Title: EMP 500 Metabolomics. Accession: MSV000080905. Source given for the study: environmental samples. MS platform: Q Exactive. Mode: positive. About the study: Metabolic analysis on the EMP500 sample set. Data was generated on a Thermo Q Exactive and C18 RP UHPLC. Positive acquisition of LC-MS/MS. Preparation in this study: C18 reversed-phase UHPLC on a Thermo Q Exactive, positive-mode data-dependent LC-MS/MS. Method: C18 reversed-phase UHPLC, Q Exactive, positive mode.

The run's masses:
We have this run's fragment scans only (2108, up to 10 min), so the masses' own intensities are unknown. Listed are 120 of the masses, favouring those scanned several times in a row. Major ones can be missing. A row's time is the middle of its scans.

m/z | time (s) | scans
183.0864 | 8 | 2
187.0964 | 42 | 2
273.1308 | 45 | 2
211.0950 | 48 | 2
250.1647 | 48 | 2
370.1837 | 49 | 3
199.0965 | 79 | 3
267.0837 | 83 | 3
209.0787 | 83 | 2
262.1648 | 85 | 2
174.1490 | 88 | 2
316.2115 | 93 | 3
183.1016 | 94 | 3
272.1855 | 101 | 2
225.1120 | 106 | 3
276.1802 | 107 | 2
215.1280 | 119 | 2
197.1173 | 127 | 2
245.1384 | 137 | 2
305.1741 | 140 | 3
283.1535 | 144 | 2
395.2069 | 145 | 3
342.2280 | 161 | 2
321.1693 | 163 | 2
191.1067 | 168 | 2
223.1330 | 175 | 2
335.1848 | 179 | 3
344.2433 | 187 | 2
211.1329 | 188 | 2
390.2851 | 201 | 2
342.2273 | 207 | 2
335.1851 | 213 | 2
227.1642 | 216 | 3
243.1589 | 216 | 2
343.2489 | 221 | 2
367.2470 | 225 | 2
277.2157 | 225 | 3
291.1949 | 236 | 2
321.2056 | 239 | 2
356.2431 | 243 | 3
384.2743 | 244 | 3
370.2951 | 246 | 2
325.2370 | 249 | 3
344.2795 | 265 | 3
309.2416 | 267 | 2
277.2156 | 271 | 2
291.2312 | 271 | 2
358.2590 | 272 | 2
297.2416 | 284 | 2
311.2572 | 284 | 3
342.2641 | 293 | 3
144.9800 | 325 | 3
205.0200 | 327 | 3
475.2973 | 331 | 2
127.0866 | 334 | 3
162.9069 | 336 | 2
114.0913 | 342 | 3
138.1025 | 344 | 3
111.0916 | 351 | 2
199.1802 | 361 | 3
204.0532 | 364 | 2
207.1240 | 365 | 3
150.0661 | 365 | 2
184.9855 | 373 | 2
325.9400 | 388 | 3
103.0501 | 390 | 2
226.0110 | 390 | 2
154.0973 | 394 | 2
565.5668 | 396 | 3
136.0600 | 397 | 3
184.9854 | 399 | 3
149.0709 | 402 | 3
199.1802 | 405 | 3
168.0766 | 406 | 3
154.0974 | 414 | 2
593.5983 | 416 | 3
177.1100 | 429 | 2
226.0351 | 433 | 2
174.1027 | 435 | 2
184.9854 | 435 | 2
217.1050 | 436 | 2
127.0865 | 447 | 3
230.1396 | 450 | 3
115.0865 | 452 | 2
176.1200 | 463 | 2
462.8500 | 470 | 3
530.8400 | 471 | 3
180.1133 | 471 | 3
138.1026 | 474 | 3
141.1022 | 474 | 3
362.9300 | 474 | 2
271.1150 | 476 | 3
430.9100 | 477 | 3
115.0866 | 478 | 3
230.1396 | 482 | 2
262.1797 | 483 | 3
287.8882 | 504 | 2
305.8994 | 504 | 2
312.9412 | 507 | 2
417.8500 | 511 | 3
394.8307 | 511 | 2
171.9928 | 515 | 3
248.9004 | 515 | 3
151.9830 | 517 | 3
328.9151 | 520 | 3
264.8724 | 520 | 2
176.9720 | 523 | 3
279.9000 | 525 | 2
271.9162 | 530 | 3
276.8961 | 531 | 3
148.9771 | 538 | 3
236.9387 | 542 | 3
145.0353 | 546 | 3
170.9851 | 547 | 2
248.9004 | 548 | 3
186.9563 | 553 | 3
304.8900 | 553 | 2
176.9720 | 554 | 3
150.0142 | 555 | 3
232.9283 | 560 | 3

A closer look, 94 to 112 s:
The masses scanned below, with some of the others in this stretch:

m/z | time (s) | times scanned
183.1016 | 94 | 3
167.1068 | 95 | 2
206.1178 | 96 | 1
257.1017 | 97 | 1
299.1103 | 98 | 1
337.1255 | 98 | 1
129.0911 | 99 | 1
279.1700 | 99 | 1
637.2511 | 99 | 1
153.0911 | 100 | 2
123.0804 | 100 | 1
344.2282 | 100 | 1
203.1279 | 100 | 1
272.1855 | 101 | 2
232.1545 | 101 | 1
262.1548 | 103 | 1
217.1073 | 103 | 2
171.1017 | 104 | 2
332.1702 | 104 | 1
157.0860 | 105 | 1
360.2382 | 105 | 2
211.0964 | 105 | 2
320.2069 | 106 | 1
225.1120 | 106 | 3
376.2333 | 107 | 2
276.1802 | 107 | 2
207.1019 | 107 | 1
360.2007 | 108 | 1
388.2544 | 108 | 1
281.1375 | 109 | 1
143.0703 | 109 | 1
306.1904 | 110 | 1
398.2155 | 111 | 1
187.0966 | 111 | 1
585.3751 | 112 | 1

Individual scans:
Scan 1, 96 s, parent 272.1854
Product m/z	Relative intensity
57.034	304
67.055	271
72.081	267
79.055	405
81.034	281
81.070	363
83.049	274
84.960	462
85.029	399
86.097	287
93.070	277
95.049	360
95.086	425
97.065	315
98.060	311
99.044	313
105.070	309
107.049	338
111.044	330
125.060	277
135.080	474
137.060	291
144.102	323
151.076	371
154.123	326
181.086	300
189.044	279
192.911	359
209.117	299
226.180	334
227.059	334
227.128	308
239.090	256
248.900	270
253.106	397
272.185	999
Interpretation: Ion formula probably C14H26NO4+.
Structure candidates for C14H22O4 [M+NH4]+, most likely first: C=C1C(=O)OC(CCCCCCCC)C1C(=O)O: 7%; [(3S)-4-methylidene-2-octyl-5-oxooxolan-3-yl] formate, C=C1C(=O)OC(CCCCCCCC)C1OC=O: 3%; something else: 90%
Fragment ions: m/z 272.185 precursor; m/z 227.128 C12H19O4+; m/z 226.180 C13H24NO2+; m/z 209.117 C12H17O3+; m/z 154.123 C9H16NO+; m/z 144.102 C7H14NO2+; m/z 137.060 C8H9O2+; m/z 135.080 C9H11O+; m/z 125.060 C7H9O2+; m/z 111.044 C6H7O2+; m/z 107.049 C7H7O+; m/z 105.070 C8H9+; m/z 99.044 C5H7O2+; m/z 98.060 C5H8NO+; m/z 97.065 C6H9O+; m/z 95.086 C7H11+; m/z 95.049 C6H7O+; m/z 93.070 C7H9+; m/z 86.097 C5H12N+; m/z 85.029 C4H5O2+; m/z 83.049 C5H7O+; m/z 81.070 C6H9+; m/z 81.034 C5H5O+; m/z 79.055 C6H7+; m/z 72.081 C4H10N+; m/z 67.055 C5H7+; m/z 57.034 C3H5O+

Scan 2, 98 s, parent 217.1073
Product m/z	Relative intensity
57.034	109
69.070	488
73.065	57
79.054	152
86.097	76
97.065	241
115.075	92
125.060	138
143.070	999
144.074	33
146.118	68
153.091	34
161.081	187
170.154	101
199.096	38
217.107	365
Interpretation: Ion formula probably C10H17O5+.
Fragment ions: m/z 217.107 precursor; m/z 161.081 C7H13O4+; m/z 143.070 C7H11O3+; m/z 125.060 C7H9O2+; m/z 115.075 C6H11O2+; m/z 97.065 C6H9O+; m/z 79.054 C6H7+; m/z 73.065 C4H9O+; m/z 69.070 C5H9+; m/z 57.034 C3H5O+

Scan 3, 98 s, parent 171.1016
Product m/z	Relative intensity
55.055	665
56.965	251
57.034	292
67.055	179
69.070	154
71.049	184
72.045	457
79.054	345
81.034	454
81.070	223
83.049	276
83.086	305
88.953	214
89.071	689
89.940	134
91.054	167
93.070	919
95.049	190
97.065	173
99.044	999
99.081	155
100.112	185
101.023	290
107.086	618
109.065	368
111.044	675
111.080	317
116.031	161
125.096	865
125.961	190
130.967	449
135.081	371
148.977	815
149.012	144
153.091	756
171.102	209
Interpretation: C9H15O3+; most likely C9H14O3 as [M+H]+. No structure assigned.
Fragment ions: m/z 171.102 precursor; m/z 153.091 C9H13O2+; m/z 135.081 C9H11O+; m/z 125.096 C8H13O+; m/z 111.080 C7H11O+; m/z 111.044 C6H7O2+; m/z 109.065 C7H9O+; m/z 107.086 C8H11+; m/z 101.023 C4H5O3+; m/z 99.081 C6H11O+; m/z 99.044 C5H7O2+; m/z 97.065 C6H9O+; m/z 95.049 C6H7O+; m/z 93.070 C7H9+; m/z 91.054 C7H7+; m/z 83.086 C6H11+; m/z 83.049 C5H7O+; m/z 81.070 C6H9+; m/z 81.034 C5H5O+; m/z 79.054 C6H7+; m/z 71.049 C4H7O+; m/z 69.070 C5H9+; m/z 67.055 C5H7+; m/z 57.034 C3H5O+; m/z 55.055 C4H7+

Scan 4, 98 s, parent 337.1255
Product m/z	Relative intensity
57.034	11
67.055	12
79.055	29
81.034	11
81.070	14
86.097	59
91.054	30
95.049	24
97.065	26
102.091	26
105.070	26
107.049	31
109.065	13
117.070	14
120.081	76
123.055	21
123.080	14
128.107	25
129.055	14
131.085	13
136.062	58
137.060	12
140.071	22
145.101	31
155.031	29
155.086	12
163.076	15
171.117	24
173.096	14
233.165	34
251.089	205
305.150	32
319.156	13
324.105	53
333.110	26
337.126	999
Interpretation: Small ions: 171.117 C13H15+, 155.086 C12H11+, 145.101 C11H13+, 140.071 C7H10NO2+, 131.085 C10H11+, 128.107 C7H14NO+, 120.081 C8H10N+, 117.070 C9H9+, 105.070 C8H9+, 91.054 C7H7+, 86.097 C5H12N+, 81.070 C6H9+, 79.055 C6H7+, 67.055 C5H7+, 57.034 C3H5O+. Often a marker: 120.081 (phenylalanine immonium), 86.097 (leucine or isoleucine immonium); isomers are possible. No confident formula. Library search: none.

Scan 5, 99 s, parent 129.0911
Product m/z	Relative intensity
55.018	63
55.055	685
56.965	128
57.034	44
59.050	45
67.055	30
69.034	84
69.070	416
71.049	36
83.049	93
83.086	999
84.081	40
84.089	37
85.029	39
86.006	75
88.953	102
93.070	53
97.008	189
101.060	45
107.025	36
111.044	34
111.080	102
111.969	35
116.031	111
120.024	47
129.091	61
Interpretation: C7H13O2+; most likely C7H12O2 as [M+H]+. No structure assigned. Class: Lactones.
Fragment ions: m/z 129.091 precursor; m/z 111.080 C7H11O+; m/z 101.060 C5H9O2+; m/z 93.070 C7H9+; m/z 83.086 C6H11+; m/z 83.049 C5H7O+; m/z 69.070 C5H9+; m/z 69.034 C4H5O+; m/z 59.050 C3H7O+; m/z 57.034 C3H5O+; m/z 55.055 C4H7+; m/z 55.018 C3H3O+

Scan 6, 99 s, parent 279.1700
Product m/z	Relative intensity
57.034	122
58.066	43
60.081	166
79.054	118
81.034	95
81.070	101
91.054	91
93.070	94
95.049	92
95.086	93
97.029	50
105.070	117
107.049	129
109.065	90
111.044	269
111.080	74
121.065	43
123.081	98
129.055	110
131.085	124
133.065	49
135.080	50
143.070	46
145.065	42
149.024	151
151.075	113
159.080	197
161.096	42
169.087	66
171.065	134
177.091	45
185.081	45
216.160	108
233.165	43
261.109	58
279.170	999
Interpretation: Ion formula probably C15H23N2O3+.
Fragment ions: m/z 279.170 precursor; m/z 233.165 C14H21N2O+; m/z 177.091 C11H13O2+; m/z 169.087 C9H13O3+; m/z 161.096 C11H13O+; m/z 159.080 C11H11O+; m/z 151.075 C9H11O2+; m/z 149.024 C8H5O3+; m/z 145.065 C10H9O+; m/z 143.070 C7H11O3+; m/z 135.080 C9H11O+; m/z 133.065 C9H9O+; m/z 131.085 C10H11+; m/z 129.055 C6H9O3+; m/z 123.081 C8H11O+; m/z 121.065 C8H9O+; m/z 111.080 C7H11O+; m/z 111.044 C6H7O2+; m/z 109.065 C7H9O+; m/z 107.049 C7H7O+; m/z 105.070 C8H9+; m/z 97.029 C5H5O2+; m/z 95.086 C7H11+; m/z 95.049 C6H7O+; m/z 93.070 C7H9+; m/z 91.054 C7H7+; m/z 81.070 C6H9+; m/z 81.034 C5H5O+; m/z 79.054 C6H7+; m/z 60.081 C3H10N+; m/z 58.066 C3H8N+; m/z 57.034 C3H5O+

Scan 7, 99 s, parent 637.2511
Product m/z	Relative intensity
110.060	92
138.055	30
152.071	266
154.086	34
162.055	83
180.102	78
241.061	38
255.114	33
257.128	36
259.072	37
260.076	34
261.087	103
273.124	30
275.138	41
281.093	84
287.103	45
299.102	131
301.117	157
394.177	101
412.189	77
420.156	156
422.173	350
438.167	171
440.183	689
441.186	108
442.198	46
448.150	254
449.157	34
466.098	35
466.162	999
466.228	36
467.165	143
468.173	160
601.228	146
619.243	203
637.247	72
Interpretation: Precursor loses H2O to 619.243, 2 H2O to 601.228. Tentative formulas, best first: C32H37N4O10+, score 0.09. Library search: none.

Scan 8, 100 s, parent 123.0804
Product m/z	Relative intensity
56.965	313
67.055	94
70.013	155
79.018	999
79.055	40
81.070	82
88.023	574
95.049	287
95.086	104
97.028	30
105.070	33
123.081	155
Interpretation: C8H11O+; most likely C8H10O as [M+H]+. No structure assigned.
Fragment ions: m/z 123.081 precursor; m/z 95.086 C7H11+; m/z 95.049 C6H7O+; m/z 81.070 C6H9+; m/z 79.055 C6H7+; m/z 79.018 C5H3O+; m/z 67.055 C5H7+

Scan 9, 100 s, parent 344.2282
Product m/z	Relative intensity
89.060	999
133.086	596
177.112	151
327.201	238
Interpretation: heptaethylene glycol, OCCOCCOCCOCCOCCOCCOCCO; C14H30O8, [M+NH4]+. No standard was run. Class: Organooxygen compounds.
Structure candidates for C14H30O8 [M+NH4]+, most likely first: heptaethylene glycol, OCCOCCOCCOCCOCCOCCOCCO: 96%; something else: 4%
Fragment ions: m/z 327.201 C14H31O8+; m/z 177.112 C8H17O4+; m/z 133.086 C6H13O3+; m/z 89.060 C4H9O2+

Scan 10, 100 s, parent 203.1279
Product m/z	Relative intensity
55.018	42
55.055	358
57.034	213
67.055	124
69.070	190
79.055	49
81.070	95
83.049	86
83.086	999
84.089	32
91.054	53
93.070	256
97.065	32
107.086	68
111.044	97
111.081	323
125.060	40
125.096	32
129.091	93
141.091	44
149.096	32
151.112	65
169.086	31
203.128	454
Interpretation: The ion is C10H19O4+.
Structure candidates, most likely first: O=C(CCCCCCO)OCC(O)CO as [M+H-H2O]+ (in silico): 11%; 2,3-dihydroxypropyl hept-4-enoate, CCC=CCCC(=O)OCC(O)CO as [M+H]+: 4%; something else: 85%
Fragment ions: m/z 203.128 precursor; m/z 141.091 C8H13O2+; m/z 129.091 C7H13O2+; m/z 125.060 C7H9O2+; m/z 111.081 C7H11O+; m/z 111.044 C6H7O2+; m/z 107.086 C8H11+; m/z 93.070 C7H9+; m/z 91.054 C7H7+; m/z 83.086 C6H11+; m/z 83.049 C5H7O+; m/z 81.070 C6H9+; m/z 79.055 C6H7+; m/z 69.070 C5H9+; m/z 67.055 C5H7+; m/z 57.034 C3H5O+; m/z 55.055 C4H7+; m/z 55.018 C3H3O+

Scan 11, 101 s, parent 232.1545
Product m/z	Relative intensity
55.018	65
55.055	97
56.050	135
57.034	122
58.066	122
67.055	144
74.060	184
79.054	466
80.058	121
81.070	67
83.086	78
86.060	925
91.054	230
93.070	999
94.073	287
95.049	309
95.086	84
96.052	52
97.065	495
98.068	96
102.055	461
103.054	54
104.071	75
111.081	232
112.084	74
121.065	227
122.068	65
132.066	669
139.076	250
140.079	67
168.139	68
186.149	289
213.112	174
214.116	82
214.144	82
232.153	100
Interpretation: The ion is C11H22NO4+.
Fragment ions: m/z 232.153 precursor; m/z 214.144 C11H20NO3+; m/z 186.149 C10H20NO2+; m/z 168.139 C10H18NO+; m/z 139.076 C8H11O2+; m/z 132.066 C5H10NO3+; m/z 121.065 C8H9O+; m/z 111.081 C7H11O+; m/z 104.071 C4H10NO2+; m/z 103.054 C8H7+; m/z 102.055 C4H8NO2+; m/z 97.065 C6H9O+; m/z 95.086 C7H11+; m/z 95.049 C6H7O+; m/z 93.070 C7H9+; m/z 91.054 C7H7+; m/z 86.060 C4H8NO+; m/z 83.086 C6H11+; m/z 81.070 C6H9+; m/z 79.054 C6H7+; m/z 74.060 C3H8NO+; m/z 67.055 C5H7+; m/z 58.066 C3H8N+; m/z 57.034 C3H5O+; m/z 56.050 C3H6N+; m/z 55.055 C4H7+; m/z 55.018 C3H3O+

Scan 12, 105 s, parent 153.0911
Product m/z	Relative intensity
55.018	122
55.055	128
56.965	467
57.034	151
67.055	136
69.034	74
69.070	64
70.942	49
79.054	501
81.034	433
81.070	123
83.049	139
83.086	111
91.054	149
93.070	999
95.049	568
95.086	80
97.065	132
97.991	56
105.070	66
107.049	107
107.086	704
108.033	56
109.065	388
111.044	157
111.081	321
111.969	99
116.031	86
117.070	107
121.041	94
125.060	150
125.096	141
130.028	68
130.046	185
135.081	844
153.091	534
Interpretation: Appears at about the same time as scan 3, and together they fit one molecule, C9H14O3, as [M+H]+ there and [M+H-H2O]+ here. The ion is then C9H13O2+.
Fragment ions: m/z 153.091 precursor; m/z 135.081 C9H11O+; m/z 125.096 C8H13O+; m/z 125.060 C7H9O2+; m/z 117.070 C9H9+; m/z 111.081 C7H11O+; m/z 111.044 C6H7O2+; m/z 109.065 C7H9O+; m/z 107.086 C8H11+; m/z 107.049 C7H7O+; m/z 105.070 C8H9+; m/z 97.065 C6H9O+; m/z 95.086 C7H11+; m/z 95.049 C6H7O+; m/z 93.070 C7H9+; m/z 91.054 C7H7+; m/z 83.086 C6H11+; m/z 83.049 C5H7O+; m/z 81.070 C6H9+; m/z 81.034 C5H5O+; m/z 79.054 C6H7+; m/z 69.070 C5H9+; m/z 69.034 C4H5O+; m/z 67.055 C5H7+; m/z 57.034 C3H5O+; m/z 55.055 C4H7+; m/z 55.018 C3H3O+

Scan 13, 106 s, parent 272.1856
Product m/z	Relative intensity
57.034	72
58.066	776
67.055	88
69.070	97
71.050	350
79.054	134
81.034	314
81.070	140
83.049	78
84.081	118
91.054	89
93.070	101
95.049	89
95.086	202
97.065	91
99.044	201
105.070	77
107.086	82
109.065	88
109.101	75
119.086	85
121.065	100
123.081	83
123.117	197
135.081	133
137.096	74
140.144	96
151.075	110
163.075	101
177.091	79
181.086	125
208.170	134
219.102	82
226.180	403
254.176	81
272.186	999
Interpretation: C14H26NO4+; most likely C14H25NO4 as [M+H]+. No structure assigned.
Structure candidates for C14H25NO4 [M+H]+, most likely first: CC1(C)CC(OC(=O)CCCC(=O)O)CC(C)(C)N1: 16%; 2-(2,2,6,6-tetramethylpiperidin-4-yl)pentanedioic acid, CC1(C)CC(C(CCC(=O)O)C(=O)O)CC(C)(C)N1: 5%; something else: 79%
Fragment ions: m/z 272.186 precursor; m/z 254.176 C14H24NO3+; m/z 226.180 C13H24NO2+; m/z 208.170 C13H22NO+; m/z 177.091 C11H13O2+; m/z 140.144 C9H18N+; m/z 137.096 C9H13O+; m/z 135.081 C9H11O+; m/z 123.117 C9H15+; m/z 123.081 C8H11O+; m/z 121.065 C8H9O+; m/z 119.086 C9H11+; m/z 109.101 C8H13+; m/z 109.065 C7H9O+; m/z 107.086 C8H11+; m/z 105.070 C8H9+; m/z 99.044 C5H7O2+; m/z 97.065 C6H9O+; m/z 95.086 C7H11+; m/z 95.049 C6H7O+; m/z 93.070 C7H9+; m/z 91.054 C7H7+; m/z 84.081 C5H10N+; m/z 83.049 C5H7O+; m/z 81.070 C6H9+; m/z 81.034 C5H5O+; m/z 79.054 C6H7+; m/z 71.050 C4H7O+; m/z 69.070 C5H9+; m/z 67.055 C5H7+; m/z 58.066 C3H8N+; m/z 57.034 C3H5O+

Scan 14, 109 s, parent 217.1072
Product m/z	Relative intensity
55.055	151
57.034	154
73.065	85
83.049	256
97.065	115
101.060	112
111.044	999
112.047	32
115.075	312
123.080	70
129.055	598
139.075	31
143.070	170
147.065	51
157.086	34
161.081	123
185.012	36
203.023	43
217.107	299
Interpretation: The ion is C10H17O5+.
Fragment ions: m/z 217.107 precursor; m/z 161.081 C7H13O4+; m/z 147.065 C6H11O4+; m/z 143.070 C7H11O3+; m/z 129.055 C6H9O3+; m/z 123.080 C8H11O+; m/z 115.075 C6H11O2+; m/z 111.044 C6H7O2+; m/z 101.060 C5H9O2+; m/z 97.065 C6H9O+; m/z 83.049 C5H7O+; m/z 73.065 C4H9O+; m/z 57.034 C3H5O+; m/z 55.055 C4H7+

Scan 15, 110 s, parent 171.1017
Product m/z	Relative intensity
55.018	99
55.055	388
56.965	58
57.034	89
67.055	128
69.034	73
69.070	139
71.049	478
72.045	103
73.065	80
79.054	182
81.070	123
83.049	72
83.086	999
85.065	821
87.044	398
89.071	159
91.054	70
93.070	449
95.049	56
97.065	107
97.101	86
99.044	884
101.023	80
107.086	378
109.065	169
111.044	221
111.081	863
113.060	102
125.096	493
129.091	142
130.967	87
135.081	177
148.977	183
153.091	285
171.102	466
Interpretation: C9H15O3+; most likely C9H14O3 as [M+H]+. No structure assigned.
Fragment ions: m/z 171.102 precursor; m/z 153.091 C9H13O2+; m/z 135.081 C9H11O+; m/z 129.091 C7H13O2+; m/z 125.096 C8H13O+; m/z 113.060 C6H9O2+; m/z 111.081 C7H11O+; m/z 111.044 C6H7O2+; m/z 109.065 C7H9O+; m/z 107.086 C8H11+; m/z 101.023 C4H5O3+; m/z 99.044 C5H7O2+; m/z 97.101 C7H13+; m/z 97.065 C6H9O+; m/z 95.049 C6H7O+; m/z 93.070 C7H9+; m/z 91.054 C7H7+; m/z 87.044 C4H7O2+; m/z 85.065 C5H9O+; m/z 83.086 C6H11+; m/z 83.049 C5H7O+; m/z 81.070 C6H9+; m/z 79.054 C6H7+; m/z 73.065 C4H9O+; m/z 71.049 C4H7O+; m/z 69.070 C5H9+; m/z 69.034 C4H5O+; m/z 67.055 C5H7+; m/z 57.034 C3H5O+; m/z 55.055 C4H7+; m/z 55.018 C3H3O+

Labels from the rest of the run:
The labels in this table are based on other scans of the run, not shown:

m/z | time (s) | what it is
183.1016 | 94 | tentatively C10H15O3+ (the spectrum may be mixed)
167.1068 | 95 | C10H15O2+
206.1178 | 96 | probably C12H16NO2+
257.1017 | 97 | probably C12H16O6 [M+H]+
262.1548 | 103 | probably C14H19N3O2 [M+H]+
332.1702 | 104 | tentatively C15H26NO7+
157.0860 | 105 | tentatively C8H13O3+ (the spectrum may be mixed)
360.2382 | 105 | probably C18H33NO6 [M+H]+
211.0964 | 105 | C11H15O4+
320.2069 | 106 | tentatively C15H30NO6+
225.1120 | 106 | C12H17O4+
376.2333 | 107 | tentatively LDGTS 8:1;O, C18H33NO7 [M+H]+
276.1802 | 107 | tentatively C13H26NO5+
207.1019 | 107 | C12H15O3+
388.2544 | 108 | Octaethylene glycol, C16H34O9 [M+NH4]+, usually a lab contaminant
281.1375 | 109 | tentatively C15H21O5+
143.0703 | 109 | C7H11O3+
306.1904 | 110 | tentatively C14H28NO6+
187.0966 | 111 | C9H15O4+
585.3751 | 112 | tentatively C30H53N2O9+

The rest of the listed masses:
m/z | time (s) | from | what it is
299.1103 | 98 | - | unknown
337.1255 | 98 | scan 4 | unknown
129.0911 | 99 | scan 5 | probably C7H12O2 [M+H]+
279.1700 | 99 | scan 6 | tentatively C15H23N2O3+
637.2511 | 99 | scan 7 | unknown
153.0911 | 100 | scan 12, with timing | probably [M+H-H2O]+ of the molecule that gives 171.1017 (C9H14O3)
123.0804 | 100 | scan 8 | probably C8H10O [M+H]+
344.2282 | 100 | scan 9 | heptaethylene glycol, C14H30O8 [M+NH4]+, usually a lab contaminant
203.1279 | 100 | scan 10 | C10H19O4+
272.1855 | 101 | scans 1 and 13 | probably C14H25NO4 [M+H]+
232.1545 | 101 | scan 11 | C11H22NO4+
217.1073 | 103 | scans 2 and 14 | tentatively C10H17O5+
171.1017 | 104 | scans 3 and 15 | probably C9H14O3 [M+H]+
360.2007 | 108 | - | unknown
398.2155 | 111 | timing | probably [M+Na]+ of the molecule that gives 376.2333 (tentatively LDGTS 8:1;O)

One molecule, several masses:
- At 104 s, 2 masses probably come from one molecule, C9H14O3: 171.1017 [M+H]+ and 153.0911 [M+H-H2O]+.
- At 107 s, 2 masses probably come from one molecule, tentatively LDGTS 8:1;O (C18H33NO7): 376.2333 [M+H]+ and 398.2155 [M+Na]+.